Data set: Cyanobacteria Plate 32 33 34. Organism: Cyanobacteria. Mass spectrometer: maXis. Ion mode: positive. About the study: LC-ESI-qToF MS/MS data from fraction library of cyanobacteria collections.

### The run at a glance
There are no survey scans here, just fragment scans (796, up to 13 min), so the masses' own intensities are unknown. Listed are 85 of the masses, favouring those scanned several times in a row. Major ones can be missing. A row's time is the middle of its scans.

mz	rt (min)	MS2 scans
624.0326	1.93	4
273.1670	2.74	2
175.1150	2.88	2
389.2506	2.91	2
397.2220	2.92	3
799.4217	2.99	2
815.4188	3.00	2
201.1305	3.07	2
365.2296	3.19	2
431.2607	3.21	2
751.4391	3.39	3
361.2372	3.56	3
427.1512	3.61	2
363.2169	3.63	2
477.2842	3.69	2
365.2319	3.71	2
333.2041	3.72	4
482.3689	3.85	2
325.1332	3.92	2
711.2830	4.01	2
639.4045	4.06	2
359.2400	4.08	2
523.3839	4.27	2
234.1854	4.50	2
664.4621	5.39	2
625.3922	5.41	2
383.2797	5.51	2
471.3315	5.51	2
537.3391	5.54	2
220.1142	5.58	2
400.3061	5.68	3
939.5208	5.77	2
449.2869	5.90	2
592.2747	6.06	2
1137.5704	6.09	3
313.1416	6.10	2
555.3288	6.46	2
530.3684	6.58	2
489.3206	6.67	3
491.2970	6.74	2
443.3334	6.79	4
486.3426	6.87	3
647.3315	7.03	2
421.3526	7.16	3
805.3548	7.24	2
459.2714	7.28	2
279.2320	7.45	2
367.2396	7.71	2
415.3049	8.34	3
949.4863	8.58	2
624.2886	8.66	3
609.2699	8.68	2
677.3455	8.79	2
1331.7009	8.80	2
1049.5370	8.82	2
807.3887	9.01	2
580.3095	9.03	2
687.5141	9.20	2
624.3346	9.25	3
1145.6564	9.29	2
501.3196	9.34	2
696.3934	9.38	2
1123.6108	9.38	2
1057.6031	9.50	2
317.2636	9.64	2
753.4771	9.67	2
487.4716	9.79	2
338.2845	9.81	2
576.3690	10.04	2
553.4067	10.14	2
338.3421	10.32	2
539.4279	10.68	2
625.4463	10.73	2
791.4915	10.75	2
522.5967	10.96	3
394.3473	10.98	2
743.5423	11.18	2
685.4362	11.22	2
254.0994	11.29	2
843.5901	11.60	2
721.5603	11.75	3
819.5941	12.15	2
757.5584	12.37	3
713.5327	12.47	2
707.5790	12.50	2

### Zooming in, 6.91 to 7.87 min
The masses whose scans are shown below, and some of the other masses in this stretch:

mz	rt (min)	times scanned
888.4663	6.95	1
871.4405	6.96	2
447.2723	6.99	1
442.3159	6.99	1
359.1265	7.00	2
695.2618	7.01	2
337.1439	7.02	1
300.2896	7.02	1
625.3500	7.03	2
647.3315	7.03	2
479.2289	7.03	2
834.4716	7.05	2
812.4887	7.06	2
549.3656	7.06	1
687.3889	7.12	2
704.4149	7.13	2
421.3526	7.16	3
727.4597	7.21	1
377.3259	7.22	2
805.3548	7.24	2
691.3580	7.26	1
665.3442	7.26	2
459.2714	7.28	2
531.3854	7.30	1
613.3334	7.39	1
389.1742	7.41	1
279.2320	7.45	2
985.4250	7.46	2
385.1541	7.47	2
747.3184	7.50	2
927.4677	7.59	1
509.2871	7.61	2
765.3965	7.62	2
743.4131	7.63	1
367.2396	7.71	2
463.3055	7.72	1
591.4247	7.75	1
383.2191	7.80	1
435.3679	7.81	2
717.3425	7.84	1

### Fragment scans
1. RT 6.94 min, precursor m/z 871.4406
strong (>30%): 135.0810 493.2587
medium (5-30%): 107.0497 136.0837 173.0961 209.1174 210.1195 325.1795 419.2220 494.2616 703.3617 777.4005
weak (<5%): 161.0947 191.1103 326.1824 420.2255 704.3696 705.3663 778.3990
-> C54H63O10+; most likely C54H62O10 as [M+H]+. No structure assigned. Class: Benzene and substituted derivatives.
Peaks: 777.4005: C48H57O9+; 705.3663: C41H53O10+; 703.3617: C45H51O7+; 493.2587: C30H37O6+; 419.2220: C27H31O4+; 325.1795: C21H25O3+; 209.1174: C12H17O3+; 173.0961: C12H13O+; 135.0810: C9H11O+; 107.0497: C7H7O+
Chance of each structure for C54H62O10 [M+H]+: CC(C)(c1ccc(O)cc1)c1ccc(OCC(O)COc2ccc(C(C)(C)c3ccc(OCC(O)COc4ccc(C(C)(C)c5ccc(OCC(O)CO)cc5)cc4)cc3)cc2)cc1 (in silico) 19%; other 81%

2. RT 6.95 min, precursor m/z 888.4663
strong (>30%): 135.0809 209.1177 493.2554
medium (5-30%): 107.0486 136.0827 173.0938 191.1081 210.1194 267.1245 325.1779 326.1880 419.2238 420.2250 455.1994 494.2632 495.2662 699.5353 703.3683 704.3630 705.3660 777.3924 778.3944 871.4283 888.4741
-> Appears at about the same time as scan 1, and together they fit one molecule, C54H62O10, as [M+H]+ there and [M+NH4]+ here. So this ion is probably C54H66NO10+.
Peaks: 888.4741: C54H66NO10+ (precursor); 778.3944: C47H56NO9+; 703.3683: C41H53NO9+•; 455.1994: C33H27O2+; 420.2250: C19H34NO9+; 325.1779: C21H25O3+; 209.1177: C12H17O3+; 135.0809: C9H11O+; 107.0486: C7H7O+

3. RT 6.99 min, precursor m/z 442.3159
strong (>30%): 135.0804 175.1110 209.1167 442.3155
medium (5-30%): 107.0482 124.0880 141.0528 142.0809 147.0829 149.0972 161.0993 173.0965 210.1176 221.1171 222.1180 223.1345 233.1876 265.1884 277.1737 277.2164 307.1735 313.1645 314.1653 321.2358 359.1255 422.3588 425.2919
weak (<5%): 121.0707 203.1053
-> Ion formula probably C24H44NO6+.
Peaks: 442.3155: C24H44NO6+ (precursor); 425.2919: C24H41O6+; 313.1645: C16H25O6+; 277.2164: C18H29O2+; 223.1345: C16H17N+•; 221.1171: C13H17O3+; 209.1167: C12H17O3+; 203.1053: C13H15O2+; 175.1110: C12H15O+; 173.0965: C12H13O+; 135.0804: C9H11O+; 107.0482: C7H7O+

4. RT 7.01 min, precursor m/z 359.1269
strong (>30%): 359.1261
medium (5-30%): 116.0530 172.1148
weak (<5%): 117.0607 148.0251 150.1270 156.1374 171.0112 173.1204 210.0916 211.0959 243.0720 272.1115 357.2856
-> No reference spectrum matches. Formula candidates: C15H23N2O6S+ 0.17.

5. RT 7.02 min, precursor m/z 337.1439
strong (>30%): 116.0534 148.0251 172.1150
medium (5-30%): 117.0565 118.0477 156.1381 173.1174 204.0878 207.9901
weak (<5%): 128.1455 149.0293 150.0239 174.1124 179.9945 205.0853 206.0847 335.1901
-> Ion formula probably C14H29N2OS3+.
Peaks: 204.0878: C9H18NS2+; 172.1150: C9H18NS+; 156.1381: C9H18NO+; 148.0251: C5H10NS2+; 116.0534: C5H10NS+

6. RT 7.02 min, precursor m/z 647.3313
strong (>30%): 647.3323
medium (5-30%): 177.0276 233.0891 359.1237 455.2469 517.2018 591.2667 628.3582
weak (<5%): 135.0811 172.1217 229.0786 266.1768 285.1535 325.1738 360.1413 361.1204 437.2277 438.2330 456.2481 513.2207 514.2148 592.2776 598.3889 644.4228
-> Ion formula probably C33H53NaO9P+. Another ion of the same compound would help confirm this.
Peaks: 647.3323: C33H53NaO9P+ (precursor); 592.2776: C29H46NaO9P+•; 591.2667: C29H45NaO9P+; 513.2207: C23H39NaO9P+; 361.1204: C19H22O5P+; 177.0276: C4H11NaO4P+; 135.0811: C9H11O+

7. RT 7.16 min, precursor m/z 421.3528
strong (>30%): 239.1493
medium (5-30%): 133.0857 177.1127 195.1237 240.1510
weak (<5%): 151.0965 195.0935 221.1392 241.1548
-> C23H49O6+; most likely C23H48O6 as [M+H]+. No structure assigned. Class: Organooxygen compounds.
Peaks: 239.1493: C10H23O6+; 195.1237: C8H19O5+
Chance of each structure for C23H48O6 [M+H]+: 2-[2-[2-[2-(2-tridecoxyethoxy)ethoxy]ethoxy]ethoxy]ethanol, CCCCCCCCCCCCCOCCOCCOCCOCCOCCO 46%; CC(C)CC(C)CC(C)CC(C)COCCOCCOCCOCCOCCO 4%; CC(C)CC(C)CCCC(C)CCOCCOCCOCCOCCOCCO 3%; other 47%

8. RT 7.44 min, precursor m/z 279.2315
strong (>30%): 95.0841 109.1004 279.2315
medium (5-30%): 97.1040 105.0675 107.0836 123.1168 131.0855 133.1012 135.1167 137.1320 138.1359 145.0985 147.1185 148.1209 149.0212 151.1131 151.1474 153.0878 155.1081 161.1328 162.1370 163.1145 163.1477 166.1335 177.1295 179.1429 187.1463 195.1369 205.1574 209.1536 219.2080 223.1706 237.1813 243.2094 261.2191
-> The ion is C18H31O2+.

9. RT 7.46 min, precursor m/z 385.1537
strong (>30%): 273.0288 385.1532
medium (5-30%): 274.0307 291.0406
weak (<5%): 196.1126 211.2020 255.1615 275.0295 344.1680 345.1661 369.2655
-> [M+Na]+ of C20H27O4P, probably 2-Ethylhexyl diphenyl phosphate, CCCCC(CC)COP(=O)(Oc1ccccc1)Oc1ccccc1. Class: Organic phosphoric acids and derivatives.
Peaks: 385.1532: C20H27NaO4P+ (precursor); 273.0288: C12H11NaO4P+
Chance of each structure for C20H27O4P [M+Na]+: 2-Ethylhexyl diphenyl phosphate, CCCCC(CC)COP(=O)(Oc1ccccc1)Oc1ccccc1 85%; other 15%

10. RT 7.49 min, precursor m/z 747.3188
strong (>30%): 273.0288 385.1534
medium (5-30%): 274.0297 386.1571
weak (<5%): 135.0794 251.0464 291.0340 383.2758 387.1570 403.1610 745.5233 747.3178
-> Elutes with scan 9, and the two masses fit one molecule, C20H27O4P, as [M+Na]+ there and [2M+Na]+ here. So this ion is probably C40H54NaO8P2+.

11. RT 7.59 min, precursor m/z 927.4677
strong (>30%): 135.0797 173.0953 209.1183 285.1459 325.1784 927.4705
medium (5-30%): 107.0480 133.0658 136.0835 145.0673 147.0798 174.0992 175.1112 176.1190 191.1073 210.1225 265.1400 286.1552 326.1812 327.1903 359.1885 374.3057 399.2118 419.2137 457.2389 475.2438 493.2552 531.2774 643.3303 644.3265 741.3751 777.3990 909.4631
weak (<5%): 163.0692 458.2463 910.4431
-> Ion formula probably C57H67O11+.
Peaks: 927.4705: C57H67O11+ (precursor); 777.3990: C48H57O9+; 741.3751: C48H53O7+; 643.3303: C39H47O8+; 475.2438: C37H31+; 457.2389: C30H33O4+; 399.2118: C31H27+; 359.1885: C14H31O10+; 325.1784: C21H25O3+; 209.1183: C12H17O3+; 191.1073: C12H15O2+; 175.1112: C12H15O+; 173.0953: C12H13O+; 147.0798: C10H11O+; 135.0797: C9H11O+; 133.0658: C9H9O+; 107.0480: C7H7O+

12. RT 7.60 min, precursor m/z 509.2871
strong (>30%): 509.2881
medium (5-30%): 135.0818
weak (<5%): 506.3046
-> Ion formula probably C29H42NaO6+. This scan alone may not settle the call.

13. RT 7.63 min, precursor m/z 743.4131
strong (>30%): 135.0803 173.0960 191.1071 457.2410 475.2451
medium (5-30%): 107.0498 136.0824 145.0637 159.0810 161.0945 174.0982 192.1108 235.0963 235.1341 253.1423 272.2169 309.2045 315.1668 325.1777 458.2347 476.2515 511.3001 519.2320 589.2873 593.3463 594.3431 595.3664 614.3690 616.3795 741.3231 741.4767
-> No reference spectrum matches. Formula: undetermined. Losses from the precursor: C5H7NO3 to 614.3690. Fragments with one fitting formula: 107.0498 C7H7O+.

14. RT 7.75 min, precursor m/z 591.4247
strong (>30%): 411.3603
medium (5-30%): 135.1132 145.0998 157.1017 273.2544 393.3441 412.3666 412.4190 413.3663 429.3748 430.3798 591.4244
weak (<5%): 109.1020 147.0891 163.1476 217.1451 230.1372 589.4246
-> C35H59O7+; most likely C35H58O7 as [M+H]+. No structure assigned.
Peaks: 591.4244: C35H59O7+ (precursor); 429.3748: C29H49O2+; 411.3603: C29H47O+; 157.1017: C12H13+
Chance of each structure for C35H58O7 [M+H]+: CCC(CCC(C)C1CCC2C3C(=O)C=C4CC(OC5OC(CO)C(O)C(O)C5O)CCC4(C)C3CCC12C)C(C)C 47%; other 53%

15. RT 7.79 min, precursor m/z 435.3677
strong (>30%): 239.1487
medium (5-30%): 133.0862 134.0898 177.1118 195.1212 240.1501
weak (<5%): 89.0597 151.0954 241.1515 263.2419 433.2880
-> [M+H]+ of C24H50O6; a weak lead is CCCCCCCCCCCCCCOCCOCCOCCOCCOCCO or something close to it. Class: Organooxygen compounds.
Peaks: 239.1487: C10H23O6+; 195.1212: C8H19O5+; 151.0954: C6H15O4+

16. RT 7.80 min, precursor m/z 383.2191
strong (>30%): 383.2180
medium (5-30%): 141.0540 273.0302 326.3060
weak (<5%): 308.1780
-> Ion formula probably C22H32NaO4+.

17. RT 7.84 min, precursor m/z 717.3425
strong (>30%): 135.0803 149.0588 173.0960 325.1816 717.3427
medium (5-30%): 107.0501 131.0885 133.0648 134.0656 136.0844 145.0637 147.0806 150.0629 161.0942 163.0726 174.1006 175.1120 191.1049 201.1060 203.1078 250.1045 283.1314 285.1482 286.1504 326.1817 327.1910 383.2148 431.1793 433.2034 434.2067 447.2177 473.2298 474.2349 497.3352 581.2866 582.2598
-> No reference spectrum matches. Formula: undetermined. Fragments with one fitting formula: 107.0501 C7H7O+.

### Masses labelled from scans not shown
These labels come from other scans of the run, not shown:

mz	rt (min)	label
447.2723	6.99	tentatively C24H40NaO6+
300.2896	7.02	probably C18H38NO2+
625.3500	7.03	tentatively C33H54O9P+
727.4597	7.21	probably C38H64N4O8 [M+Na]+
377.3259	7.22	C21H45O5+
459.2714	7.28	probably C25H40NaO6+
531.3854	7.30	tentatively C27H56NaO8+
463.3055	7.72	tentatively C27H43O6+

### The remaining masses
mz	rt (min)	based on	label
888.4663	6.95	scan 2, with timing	probably [M+NH4]+ of the molecule that gives 871.4405 (C54H62O10)
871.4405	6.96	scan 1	probably C54H62O10 [M+H]+
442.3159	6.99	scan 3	tentatively C24H44NO6+
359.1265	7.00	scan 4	unknown
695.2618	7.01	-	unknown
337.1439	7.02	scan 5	tentatively C14H29N2OS3+
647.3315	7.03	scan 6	tentatively C33H53NaO9P+
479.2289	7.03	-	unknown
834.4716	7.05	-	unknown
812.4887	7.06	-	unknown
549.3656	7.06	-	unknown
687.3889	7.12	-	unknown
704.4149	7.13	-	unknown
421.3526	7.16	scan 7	probably C23H48O6 [M+H]+
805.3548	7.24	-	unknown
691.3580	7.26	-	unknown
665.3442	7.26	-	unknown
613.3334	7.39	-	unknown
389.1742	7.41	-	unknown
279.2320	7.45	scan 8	probably C18H31O2+
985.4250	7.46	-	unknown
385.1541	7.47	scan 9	likely 2-Ethylhexyl diphenyl phosphate, C20H27O4P [M+Na]+, usually a lab contaminant
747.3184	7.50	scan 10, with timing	probably [2M+Na]+ of the molecule that gives 385.1541 (likely 2-Ethylhexyl diphenyl phosphate), usually a lab contaminant
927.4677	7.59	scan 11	tentatively C57H67O11+
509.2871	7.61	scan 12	tentatively C29H42NaO6+
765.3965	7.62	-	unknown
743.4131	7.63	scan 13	unknown
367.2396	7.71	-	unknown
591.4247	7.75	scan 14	probably C35H58O7 [M+H]+
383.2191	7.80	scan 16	tentatively C22H32NaO4+
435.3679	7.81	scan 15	tentatively CCCCCCCCCCCCCCOCCOCCOCCOCCOCCO or an isomer, C24H50O6 [M+H]+, usually a lab contaminant
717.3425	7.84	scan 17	unknown

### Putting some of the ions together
- At 6.96 min, 2 masses probably come from one molecule, C54H62O10: 871.4405 [M+H]+ and 888.4663 [M+NH4]+.
- At 7.47 min, 2 masses probably come from one molecule, likely 2-Ethylhexyl diphenyl phosphate (C20H27O4P), usually a lab contaminant: 385.1541 [M+Na]+ and 747.3184 [2M+Na]+.